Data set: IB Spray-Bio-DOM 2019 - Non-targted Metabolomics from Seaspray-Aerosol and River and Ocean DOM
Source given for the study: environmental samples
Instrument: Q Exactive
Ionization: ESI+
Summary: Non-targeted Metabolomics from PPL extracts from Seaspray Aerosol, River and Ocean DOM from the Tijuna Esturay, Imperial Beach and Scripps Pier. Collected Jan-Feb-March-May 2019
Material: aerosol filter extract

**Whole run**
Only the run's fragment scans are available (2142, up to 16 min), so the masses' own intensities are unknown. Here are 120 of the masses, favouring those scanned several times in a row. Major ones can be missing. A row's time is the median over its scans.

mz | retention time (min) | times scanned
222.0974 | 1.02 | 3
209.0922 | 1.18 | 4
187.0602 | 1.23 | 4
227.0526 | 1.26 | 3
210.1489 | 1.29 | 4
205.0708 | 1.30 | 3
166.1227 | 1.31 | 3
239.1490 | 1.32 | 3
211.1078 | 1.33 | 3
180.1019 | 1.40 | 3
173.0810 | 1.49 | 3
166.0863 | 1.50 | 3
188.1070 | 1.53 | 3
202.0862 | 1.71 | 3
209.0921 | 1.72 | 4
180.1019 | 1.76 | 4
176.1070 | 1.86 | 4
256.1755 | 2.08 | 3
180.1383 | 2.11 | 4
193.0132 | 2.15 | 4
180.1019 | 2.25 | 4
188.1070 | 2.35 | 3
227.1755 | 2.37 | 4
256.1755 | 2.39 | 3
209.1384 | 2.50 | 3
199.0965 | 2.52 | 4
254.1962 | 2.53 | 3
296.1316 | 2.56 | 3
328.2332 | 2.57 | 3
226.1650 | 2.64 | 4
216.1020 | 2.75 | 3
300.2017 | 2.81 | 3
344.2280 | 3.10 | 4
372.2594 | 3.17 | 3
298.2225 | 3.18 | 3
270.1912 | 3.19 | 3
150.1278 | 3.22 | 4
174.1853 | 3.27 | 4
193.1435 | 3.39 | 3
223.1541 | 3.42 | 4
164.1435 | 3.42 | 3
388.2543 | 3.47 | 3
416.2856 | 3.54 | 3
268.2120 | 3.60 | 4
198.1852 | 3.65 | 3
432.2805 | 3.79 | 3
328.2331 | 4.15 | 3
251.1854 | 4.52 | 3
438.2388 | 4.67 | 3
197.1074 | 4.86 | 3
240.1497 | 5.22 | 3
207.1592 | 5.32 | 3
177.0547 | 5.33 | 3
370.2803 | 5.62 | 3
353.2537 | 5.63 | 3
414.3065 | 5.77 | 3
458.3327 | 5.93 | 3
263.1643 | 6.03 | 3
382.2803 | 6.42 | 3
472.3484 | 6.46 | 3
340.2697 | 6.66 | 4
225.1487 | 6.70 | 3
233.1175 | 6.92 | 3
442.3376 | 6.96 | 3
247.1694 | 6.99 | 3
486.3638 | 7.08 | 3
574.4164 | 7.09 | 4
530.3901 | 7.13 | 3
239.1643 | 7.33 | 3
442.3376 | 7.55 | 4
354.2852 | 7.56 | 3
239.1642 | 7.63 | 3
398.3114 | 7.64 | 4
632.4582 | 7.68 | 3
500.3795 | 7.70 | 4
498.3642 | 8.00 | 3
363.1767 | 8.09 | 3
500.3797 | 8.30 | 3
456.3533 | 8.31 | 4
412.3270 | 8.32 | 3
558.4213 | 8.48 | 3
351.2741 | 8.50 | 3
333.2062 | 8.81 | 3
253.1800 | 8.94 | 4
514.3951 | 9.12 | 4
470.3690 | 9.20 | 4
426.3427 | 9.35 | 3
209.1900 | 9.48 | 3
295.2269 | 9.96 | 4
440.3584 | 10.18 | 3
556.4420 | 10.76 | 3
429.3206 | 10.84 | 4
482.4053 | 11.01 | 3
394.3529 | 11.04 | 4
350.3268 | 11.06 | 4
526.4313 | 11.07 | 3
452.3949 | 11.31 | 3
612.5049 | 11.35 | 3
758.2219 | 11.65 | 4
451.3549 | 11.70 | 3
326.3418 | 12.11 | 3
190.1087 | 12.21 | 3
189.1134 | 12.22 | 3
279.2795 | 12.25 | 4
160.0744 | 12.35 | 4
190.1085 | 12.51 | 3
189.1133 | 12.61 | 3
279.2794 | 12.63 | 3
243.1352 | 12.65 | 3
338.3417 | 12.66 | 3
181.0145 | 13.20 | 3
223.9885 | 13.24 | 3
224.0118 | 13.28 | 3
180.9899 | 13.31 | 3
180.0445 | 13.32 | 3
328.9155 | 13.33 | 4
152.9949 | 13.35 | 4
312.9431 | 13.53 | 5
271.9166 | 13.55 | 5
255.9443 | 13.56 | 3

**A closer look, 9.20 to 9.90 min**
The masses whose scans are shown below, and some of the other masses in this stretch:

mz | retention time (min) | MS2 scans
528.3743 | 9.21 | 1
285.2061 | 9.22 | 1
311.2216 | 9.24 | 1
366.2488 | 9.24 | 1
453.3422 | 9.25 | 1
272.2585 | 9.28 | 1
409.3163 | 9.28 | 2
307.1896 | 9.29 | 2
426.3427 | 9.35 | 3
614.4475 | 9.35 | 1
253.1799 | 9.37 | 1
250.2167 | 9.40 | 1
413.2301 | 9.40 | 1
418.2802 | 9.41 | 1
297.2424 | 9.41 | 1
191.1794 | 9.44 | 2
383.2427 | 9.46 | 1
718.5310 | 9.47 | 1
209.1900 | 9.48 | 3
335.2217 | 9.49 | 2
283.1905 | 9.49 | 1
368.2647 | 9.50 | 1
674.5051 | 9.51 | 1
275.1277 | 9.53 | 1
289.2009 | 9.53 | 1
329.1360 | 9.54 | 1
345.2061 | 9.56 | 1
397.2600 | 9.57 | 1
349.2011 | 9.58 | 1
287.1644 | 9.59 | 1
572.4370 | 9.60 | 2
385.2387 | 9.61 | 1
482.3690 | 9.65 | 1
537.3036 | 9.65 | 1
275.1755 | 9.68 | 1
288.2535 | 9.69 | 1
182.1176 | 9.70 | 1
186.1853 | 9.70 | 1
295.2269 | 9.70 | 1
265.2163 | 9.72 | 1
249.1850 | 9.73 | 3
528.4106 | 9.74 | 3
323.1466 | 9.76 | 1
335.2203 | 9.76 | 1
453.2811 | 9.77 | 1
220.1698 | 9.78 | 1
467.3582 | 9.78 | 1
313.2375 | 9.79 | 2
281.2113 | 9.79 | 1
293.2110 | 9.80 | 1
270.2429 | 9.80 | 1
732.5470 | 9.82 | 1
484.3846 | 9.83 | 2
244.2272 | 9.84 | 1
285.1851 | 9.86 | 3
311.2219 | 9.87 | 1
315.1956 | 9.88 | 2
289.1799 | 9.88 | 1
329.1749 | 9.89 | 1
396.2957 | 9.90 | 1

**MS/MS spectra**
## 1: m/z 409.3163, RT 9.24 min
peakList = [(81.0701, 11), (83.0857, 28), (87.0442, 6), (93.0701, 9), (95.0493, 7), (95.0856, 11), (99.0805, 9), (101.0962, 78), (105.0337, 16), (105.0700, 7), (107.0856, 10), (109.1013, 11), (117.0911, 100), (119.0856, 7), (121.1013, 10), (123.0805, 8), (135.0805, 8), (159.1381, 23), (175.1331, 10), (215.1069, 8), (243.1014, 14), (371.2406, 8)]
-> Likely formula C21H44O7 ([M+H]+, ion C21H45O7+). Likely class: Organooxygen compounds.

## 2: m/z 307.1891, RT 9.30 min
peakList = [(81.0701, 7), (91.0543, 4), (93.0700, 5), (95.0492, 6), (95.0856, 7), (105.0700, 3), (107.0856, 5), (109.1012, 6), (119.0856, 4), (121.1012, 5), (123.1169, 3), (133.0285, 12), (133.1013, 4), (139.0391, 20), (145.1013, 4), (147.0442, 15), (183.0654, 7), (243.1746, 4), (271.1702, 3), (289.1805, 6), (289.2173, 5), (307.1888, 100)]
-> Small ions: 139.0391 C7H7O3+, 109.1012 C8H13+, 95.0856 C7H11+, 95.0492 C6H7O+, 81.0701 C6H9+.

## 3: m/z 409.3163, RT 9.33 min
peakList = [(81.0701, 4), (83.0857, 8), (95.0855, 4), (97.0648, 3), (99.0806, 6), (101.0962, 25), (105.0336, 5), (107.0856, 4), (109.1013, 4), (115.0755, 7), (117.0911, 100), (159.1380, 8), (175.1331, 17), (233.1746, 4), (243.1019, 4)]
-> Likely formula C21H44O7 ([M+H]+, ion C21H45O7+). Likely class: Organooxygen compounds.

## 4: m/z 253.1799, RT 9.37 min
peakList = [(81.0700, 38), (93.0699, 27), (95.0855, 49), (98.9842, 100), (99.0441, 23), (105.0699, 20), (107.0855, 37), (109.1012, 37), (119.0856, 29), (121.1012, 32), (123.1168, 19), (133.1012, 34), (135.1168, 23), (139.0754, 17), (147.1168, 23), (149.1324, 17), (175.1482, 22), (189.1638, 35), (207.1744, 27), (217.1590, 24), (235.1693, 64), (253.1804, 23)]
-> Composition C15H25O3+; not identified further.

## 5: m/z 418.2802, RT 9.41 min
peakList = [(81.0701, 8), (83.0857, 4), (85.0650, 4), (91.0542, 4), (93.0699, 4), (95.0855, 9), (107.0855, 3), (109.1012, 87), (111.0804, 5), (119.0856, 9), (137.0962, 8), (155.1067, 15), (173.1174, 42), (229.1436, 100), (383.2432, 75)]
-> Ion formula probably C21H40NO7+.

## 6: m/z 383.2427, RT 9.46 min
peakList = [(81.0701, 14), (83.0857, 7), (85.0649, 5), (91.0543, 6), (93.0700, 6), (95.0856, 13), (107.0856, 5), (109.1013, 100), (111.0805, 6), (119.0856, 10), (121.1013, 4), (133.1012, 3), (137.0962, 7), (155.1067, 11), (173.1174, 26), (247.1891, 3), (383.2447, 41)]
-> Ion formula probably C21H35O6+.

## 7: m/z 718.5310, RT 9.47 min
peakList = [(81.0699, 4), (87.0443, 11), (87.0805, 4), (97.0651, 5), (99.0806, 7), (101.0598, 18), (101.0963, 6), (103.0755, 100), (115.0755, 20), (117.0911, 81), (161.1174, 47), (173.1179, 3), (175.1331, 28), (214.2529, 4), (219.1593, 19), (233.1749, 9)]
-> Likely formula C35H72O13 ([M+NH4]+, ion C35H76NO13+).
Chance of each structure for C35H72O13 [M+NH4]+:
- CC(O)COC(C)COC(C)COC(C)COC(C)COC(C)COC(C)COC(C)COC(C)COC(C)COC(C)COCCO (in silico), p=13%
- CC(CO)OCC(C)OCC(C)OCC(C)OCC(C)OCC(C)OCC(C)OCC(C)OCC(C)OCC(C)OCC(C)OCCO (in silico), p=5%
- none of these, p=82%

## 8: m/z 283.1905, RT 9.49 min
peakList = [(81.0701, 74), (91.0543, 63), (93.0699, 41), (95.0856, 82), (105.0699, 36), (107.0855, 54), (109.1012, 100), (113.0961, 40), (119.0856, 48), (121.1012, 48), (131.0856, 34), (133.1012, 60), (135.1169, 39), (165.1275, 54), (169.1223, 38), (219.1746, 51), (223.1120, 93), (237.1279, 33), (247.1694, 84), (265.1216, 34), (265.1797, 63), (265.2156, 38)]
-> Likely formula C16H26O4 ([M+H]+, ion C16H27O4+).

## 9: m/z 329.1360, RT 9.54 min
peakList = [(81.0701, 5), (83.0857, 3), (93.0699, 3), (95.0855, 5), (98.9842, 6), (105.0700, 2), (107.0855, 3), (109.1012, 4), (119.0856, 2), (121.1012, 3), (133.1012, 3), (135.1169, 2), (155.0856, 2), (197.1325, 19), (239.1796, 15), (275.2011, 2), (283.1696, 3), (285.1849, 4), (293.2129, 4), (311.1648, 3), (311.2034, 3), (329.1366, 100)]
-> Ion formula probably C17H22NaO5+.

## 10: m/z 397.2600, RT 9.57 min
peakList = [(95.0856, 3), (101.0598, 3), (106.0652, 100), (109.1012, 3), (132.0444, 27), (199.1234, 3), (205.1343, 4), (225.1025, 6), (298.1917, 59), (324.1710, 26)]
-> [M+H]+ of C23H32N4O2; best candidate, uncertain: CCCCNC(=O)Nc1ccc(Cc2ccc(NC(=O)NCCCC)cc2)cc1. Likely class: Benzene and substituted derivatives.
Chance of each structure for C23H32N4O2 [M+H]+:
- CCCCNC(=O)Nc1ccc(Cc2ccc(NC(=O)NCCCC)cc2)cc1, p=51%
- CC(C)CNC(=O)Nc1ccc(Cc2ccc(NC(=O)NCC(C)C)cc2)cc1, p=13%
- none of these, p=36%

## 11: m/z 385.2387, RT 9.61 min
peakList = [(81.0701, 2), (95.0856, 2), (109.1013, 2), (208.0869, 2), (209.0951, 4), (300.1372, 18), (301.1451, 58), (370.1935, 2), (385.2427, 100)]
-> Candidate ion formulas, none certain: C25H29N4+ 0.46.

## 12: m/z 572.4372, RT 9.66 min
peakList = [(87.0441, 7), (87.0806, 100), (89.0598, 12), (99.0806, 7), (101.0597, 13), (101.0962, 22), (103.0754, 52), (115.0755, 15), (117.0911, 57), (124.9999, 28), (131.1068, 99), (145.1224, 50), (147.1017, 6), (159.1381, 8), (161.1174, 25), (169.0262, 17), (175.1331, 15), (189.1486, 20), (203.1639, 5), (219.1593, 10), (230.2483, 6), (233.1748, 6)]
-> Likely formula C28H58O10 ([M+NH4]+, ion C28H62NO10+). A better scan would help confirm this.
Chance of each structure for C28H58O10 [M+NH4]+:
- COCC(C)OCC(C)OCC(C)OCC(C)OCC(C)OCC(C)OCC(C)OCC(C)OCC(C)O, p=20%
- COC(C)COC(C)COC(C)COC(C)COC(C)COC(C)COC(C)COC(C)COC(C)CO, p=7%
- none of these, p=73%

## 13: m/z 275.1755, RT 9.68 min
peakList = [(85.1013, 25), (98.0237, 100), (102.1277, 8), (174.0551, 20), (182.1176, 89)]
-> Likely formula C16H22N2O2 ([M+H]+, ion C16H23N2O2+). Likely class: Benzene and substituted derivatives.

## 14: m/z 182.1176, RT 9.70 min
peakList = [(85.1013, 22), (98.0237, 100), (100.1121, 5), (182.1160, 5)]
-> Composition C10H16NO2+; not identified further.

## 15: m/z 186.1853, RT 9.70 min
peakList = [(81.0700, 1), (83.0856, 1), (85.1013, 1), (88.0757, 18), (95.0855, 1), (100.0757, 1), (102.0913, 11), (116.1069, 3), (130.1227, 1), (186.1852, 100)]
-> Composition C11H24NO+; not identified further.

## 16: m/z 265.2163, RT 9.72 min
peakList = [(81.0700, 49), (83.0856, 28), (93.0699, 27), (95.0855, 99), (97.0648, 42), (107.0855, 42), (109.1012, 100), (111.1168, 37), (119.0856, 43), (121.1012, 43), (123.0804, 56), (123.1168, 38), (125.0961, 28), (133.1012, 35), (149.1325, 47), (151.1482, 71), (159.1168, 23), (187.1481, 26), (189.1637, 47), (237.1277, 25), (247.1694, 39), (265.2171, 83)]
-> Composition C17H29O2+; not identified further.

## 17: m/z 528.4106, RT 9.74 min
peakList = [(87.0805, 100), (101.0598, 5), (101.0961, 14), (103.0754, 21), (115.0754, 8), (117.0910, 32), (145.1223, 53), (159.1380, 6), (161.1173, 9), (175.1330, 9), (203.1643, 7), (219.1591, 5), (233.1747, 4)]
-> Likely formula C26H54O9 ([M+NH4]+, ion C26H58NO9+). Likely class: Organooxygen compounds.
Chance of each structure for C26H54O9 [M+NH4]+:
- CCOC(C)COC(C)COC(C)COC(C)COC(C)COC(C)COC(C)COC(C)CO, p=24%
- CCOCC(C)OCC(C)OCC(C)OCC(C)OCC(C)OCC(C)OCC(C)OCC(C)O, p=14%
- none of these, p=62%

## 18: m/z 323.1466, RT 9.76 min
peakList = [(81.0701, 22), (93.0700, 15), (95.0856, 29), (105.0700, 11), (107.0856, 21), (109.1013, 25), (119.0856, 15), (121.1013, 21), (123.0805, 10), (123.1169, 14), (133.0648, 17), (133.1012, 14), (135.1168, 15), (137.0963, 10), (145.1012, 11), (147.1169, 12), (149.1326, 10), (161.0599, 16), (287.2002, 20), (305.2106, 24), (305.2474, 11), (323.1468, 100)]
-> Likely formula C15H24O6 ([M+Na]+, ion C15H24NaO6+).

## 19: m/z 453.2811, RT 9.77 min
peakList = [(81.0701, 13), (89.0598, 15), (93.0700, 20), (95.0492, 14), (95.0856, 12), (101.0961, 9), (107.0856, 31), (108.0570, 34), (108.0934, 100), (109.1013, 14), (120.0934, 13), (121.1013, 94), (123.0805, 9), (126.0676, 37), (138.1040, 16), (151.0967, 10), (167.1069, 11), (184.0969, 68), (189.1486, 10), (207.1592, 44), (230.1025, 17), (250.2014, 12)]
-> Candidate ion formulas, none certain: C20H41N2O9+ 0.31. Mass differences fit C8H13NO5 to 250.2014. Small ions: 121.1013 C9H13+, 107.0856 C8H11+, 95.0492 C6H7O+, 93.0700 C7H9+, 89.0598 C4H9O2+.

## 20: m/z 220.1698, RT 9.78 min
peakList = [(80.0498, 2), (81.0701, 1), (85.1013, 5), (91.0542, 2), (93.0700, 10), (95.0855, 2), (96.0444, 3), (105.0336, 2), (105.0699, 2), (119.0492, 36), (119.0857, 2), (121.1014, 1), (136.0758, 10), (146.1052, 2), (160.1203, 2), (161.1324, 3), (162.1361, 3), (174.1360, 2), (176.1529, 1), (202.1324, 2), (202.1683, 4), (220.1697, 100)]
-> Likely formula C14H21NO ([M+H]+, ion C14H22NO+). Likely class: Benzene and substituted derivatives.

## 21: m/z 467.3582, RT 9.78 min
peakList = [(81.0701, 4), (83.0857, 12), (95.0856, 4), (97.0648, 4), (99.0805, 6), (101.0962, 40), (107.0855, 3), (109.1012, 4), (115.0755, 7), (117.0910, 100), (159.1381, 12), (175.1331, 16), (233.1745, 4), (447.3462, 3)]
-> Likely formula C24H50O8 ([M+H]+, ion C24H51O8+). Likely class: Organooxygen compounds.
Chance of each structure for C24H50O8 [M+H]+:
- CCCOC(C)COC(C)COC(C)COC(C)COC(C)COC(C)COC(C)CO, p=10%
- CC(O)COC(C)COC(C)COC(C)COC(C)COC(C)COC(C)COC(C)C (in silico), p=3%
- none of these, p=87%

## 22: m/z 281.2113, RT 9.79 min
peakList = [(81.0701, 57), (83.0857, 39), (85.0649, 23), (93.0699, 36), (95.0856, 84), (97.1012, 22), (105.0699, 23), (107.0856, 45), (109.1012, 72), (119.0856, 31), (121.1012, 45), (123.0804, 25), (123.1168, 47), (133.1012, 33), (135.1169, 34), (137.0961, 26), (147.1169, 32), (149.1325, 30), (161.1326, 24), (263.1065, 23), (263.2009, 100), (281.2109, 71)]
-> Likely formula C17H28O3 ([M+H]+, ion C17H29O3+).

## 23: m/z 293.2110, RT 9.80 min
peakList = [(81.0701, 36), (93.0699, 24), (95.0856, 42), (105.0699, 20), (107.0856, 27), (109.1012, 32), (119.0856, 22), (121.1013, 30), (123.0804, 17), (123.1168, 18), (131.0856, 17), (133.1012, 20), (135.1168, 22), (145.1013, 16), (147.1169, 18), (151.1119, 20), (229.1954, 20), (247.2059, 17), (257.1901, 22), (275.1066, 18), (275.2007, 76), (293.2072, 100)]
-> FA 18:2;O3, C18H32O5, [M+H-2H2O]+ (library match). (fatty acid)

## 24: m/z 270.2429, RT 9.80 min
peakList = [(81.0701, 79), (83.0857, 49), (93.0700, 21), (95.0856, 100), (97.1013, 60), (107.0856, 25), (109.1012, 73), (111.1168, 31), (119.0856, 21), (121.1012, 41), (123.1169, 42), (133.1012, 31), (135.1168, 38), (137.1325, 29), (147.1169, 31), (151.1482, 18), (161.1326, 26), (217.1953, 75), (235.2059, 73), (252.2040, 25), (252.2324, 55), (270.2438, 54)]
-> Composition C16H32NO2+; not identified further.

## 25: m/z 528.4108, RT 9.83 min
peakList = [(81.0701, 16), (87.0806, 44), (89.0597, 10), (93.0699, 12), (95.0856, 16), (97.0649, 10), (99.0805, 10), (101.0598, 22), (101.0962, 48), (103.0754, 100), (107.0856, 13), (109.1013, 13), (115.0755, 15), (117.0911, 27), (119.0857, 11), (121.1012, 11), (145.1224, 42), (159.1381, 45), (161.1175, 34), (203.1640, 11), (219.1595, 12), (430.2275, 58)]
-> Likely formula C26H54O9 ([M+NH4]+, ion C26H58NO9+). A better scan would help confirm this.

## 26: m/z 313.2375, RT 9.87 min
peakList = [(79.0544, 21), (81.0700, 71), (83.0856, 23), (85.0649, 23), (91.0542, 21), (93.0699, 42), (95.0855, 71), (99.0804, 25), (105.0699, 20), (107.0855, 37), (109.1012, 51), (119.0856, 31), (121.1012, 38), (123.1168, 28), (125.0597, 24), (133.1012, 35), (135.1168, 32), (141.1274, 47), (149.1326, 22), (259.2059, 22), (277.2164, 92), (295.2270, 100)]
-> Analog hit: FA 18:2;O3 | [M+H-H2O]+ | delta +2.0157 | +H2. Ion formula C18H33O4+. Treat the relationship as a lead only.

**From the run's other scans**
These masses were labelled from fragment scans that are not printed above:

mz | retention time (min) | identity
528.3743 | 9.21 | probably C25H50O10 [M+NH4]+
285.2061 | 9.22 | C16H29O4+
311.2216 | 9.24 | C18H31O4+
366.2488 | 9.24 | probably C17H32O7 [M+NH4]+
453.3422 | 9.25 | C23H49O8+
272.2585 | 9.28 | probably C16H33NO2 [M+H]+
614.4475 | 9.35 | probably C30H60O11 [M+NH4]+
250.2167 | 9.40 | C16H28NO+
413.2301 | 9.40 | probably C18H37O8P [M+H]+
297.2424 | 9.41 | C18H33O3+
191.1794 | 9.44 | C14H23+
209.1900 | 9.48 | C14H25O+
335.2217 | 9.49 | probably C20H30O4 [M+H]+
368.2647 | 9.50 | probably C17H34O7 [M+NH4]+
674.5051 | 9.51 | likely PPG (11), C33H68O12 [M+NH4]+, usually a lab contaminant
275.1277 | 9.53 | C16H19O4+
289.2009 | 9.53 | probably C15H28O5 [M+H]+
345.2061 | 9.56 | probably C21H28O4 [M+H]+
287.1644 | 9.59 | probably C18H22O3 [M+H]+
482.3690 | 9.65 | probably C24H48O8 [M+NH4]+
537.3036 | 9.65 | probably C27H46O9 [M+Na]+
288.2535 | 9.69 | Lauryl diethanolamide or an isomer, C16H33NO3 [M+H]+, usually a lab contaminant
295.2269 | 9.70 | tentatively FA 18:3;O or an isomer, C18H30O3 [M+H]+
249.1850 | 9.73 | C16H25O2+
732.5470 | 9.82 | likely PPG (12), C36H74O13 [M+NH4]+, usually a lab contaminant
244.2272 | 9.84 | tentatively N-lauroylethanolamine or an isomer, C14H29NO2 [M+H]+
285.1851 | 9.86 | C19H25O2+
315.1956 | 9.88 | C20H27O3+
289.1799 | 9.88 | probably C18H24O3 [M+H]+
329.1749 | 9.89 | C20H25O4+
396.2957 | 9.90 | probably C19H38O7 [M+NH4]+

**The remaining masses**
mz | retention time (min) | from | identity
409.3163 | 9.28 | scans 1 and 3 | probably C21H44O7 [M+H]+
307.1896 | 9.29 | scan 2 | unassigned
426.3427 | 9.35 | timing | probably [M+NH4]+ of the molecule that gives 409.3163 (C21H44O7)
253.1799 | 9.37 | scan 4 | C15H25O3+
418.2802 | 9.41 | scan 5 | tentatively C21H40NO7+
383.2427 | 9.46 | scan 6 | tentatively C21H35O6+
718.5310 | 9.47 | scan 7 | probably C35H72O13 [M+NH4]+, in a PEG-type series, so probably a contaminant
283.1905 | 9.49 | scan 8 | probably C16H26O4 [M+H]+
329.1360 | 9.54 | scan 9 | tentatively C17H22NaO5+
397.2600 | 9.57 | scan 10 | tentatively CCCCNC(=O)Nc1ccc(Cc2ccc(NC(=O)NCCCC)cc2)cc1, C23H32N4O2 [M+H]+, usually a lab contaminant
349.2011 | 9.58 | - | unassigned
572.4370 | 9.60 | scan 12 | probably C28H58O10 [M+NH4]+, in a PEG-type series, so probably a contaminant
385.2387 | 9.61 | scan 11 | unassigned
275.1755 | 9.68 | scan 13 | probably C16H22N2O2 [M+H]+
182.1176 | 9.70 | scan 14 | C10H16NO2+
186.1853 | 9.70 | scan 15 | C11H24NO+
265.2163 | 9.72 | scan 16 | C17H29O2+
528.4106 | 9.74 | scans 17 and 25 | probably C26H54O9 [M+NH4]+, in a PEG-type series, so probably a contaminant
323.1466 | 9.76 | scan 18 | probably C15H24O6 [M+Na]+
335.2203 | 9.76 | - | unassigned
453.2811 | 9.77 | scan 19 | unassigned
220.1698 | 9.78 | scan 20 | probably C14H21NO [M+H]+
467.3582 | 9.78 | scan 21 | probably C24H50O8 [M+H]+
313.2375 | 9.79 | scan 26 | C18H33O4+
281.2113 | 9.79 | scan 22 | probably C17H28O3 [M+H]+
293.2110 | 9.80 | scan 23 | putatively FA 18:2;O3, C18H32O5 [M+H-2H2O]+
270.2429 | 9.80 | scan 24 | C16H32NO2+
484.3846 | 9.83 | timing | probably [M+NH4]+ of the molecule that gives 467.3582 (C24H50O8)
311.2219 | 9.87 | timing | probably [M+H-H2O]+ of the molecule that gives 293.2110 (putatively FA 18:2;O3)

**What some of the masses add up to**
- At 9.28 min, 2 masses probably come from one molecule, C21H44O7: 409.3163 [M+H]+ and 426.3427 [M+NH4]+.
- At 9.78 min, 2 masses probably come from one molecule, C24H50O8: 467.3582 [M+H]+ and 484.3846 [M+NH4]+.
- At 9.80 min, 2 masses probably come from one molecule, putatively FA 18:2;O3 (C18H32O5): 293.2110 [M+H-2H2O]+ and 311.2219 [M+H-H2O]+.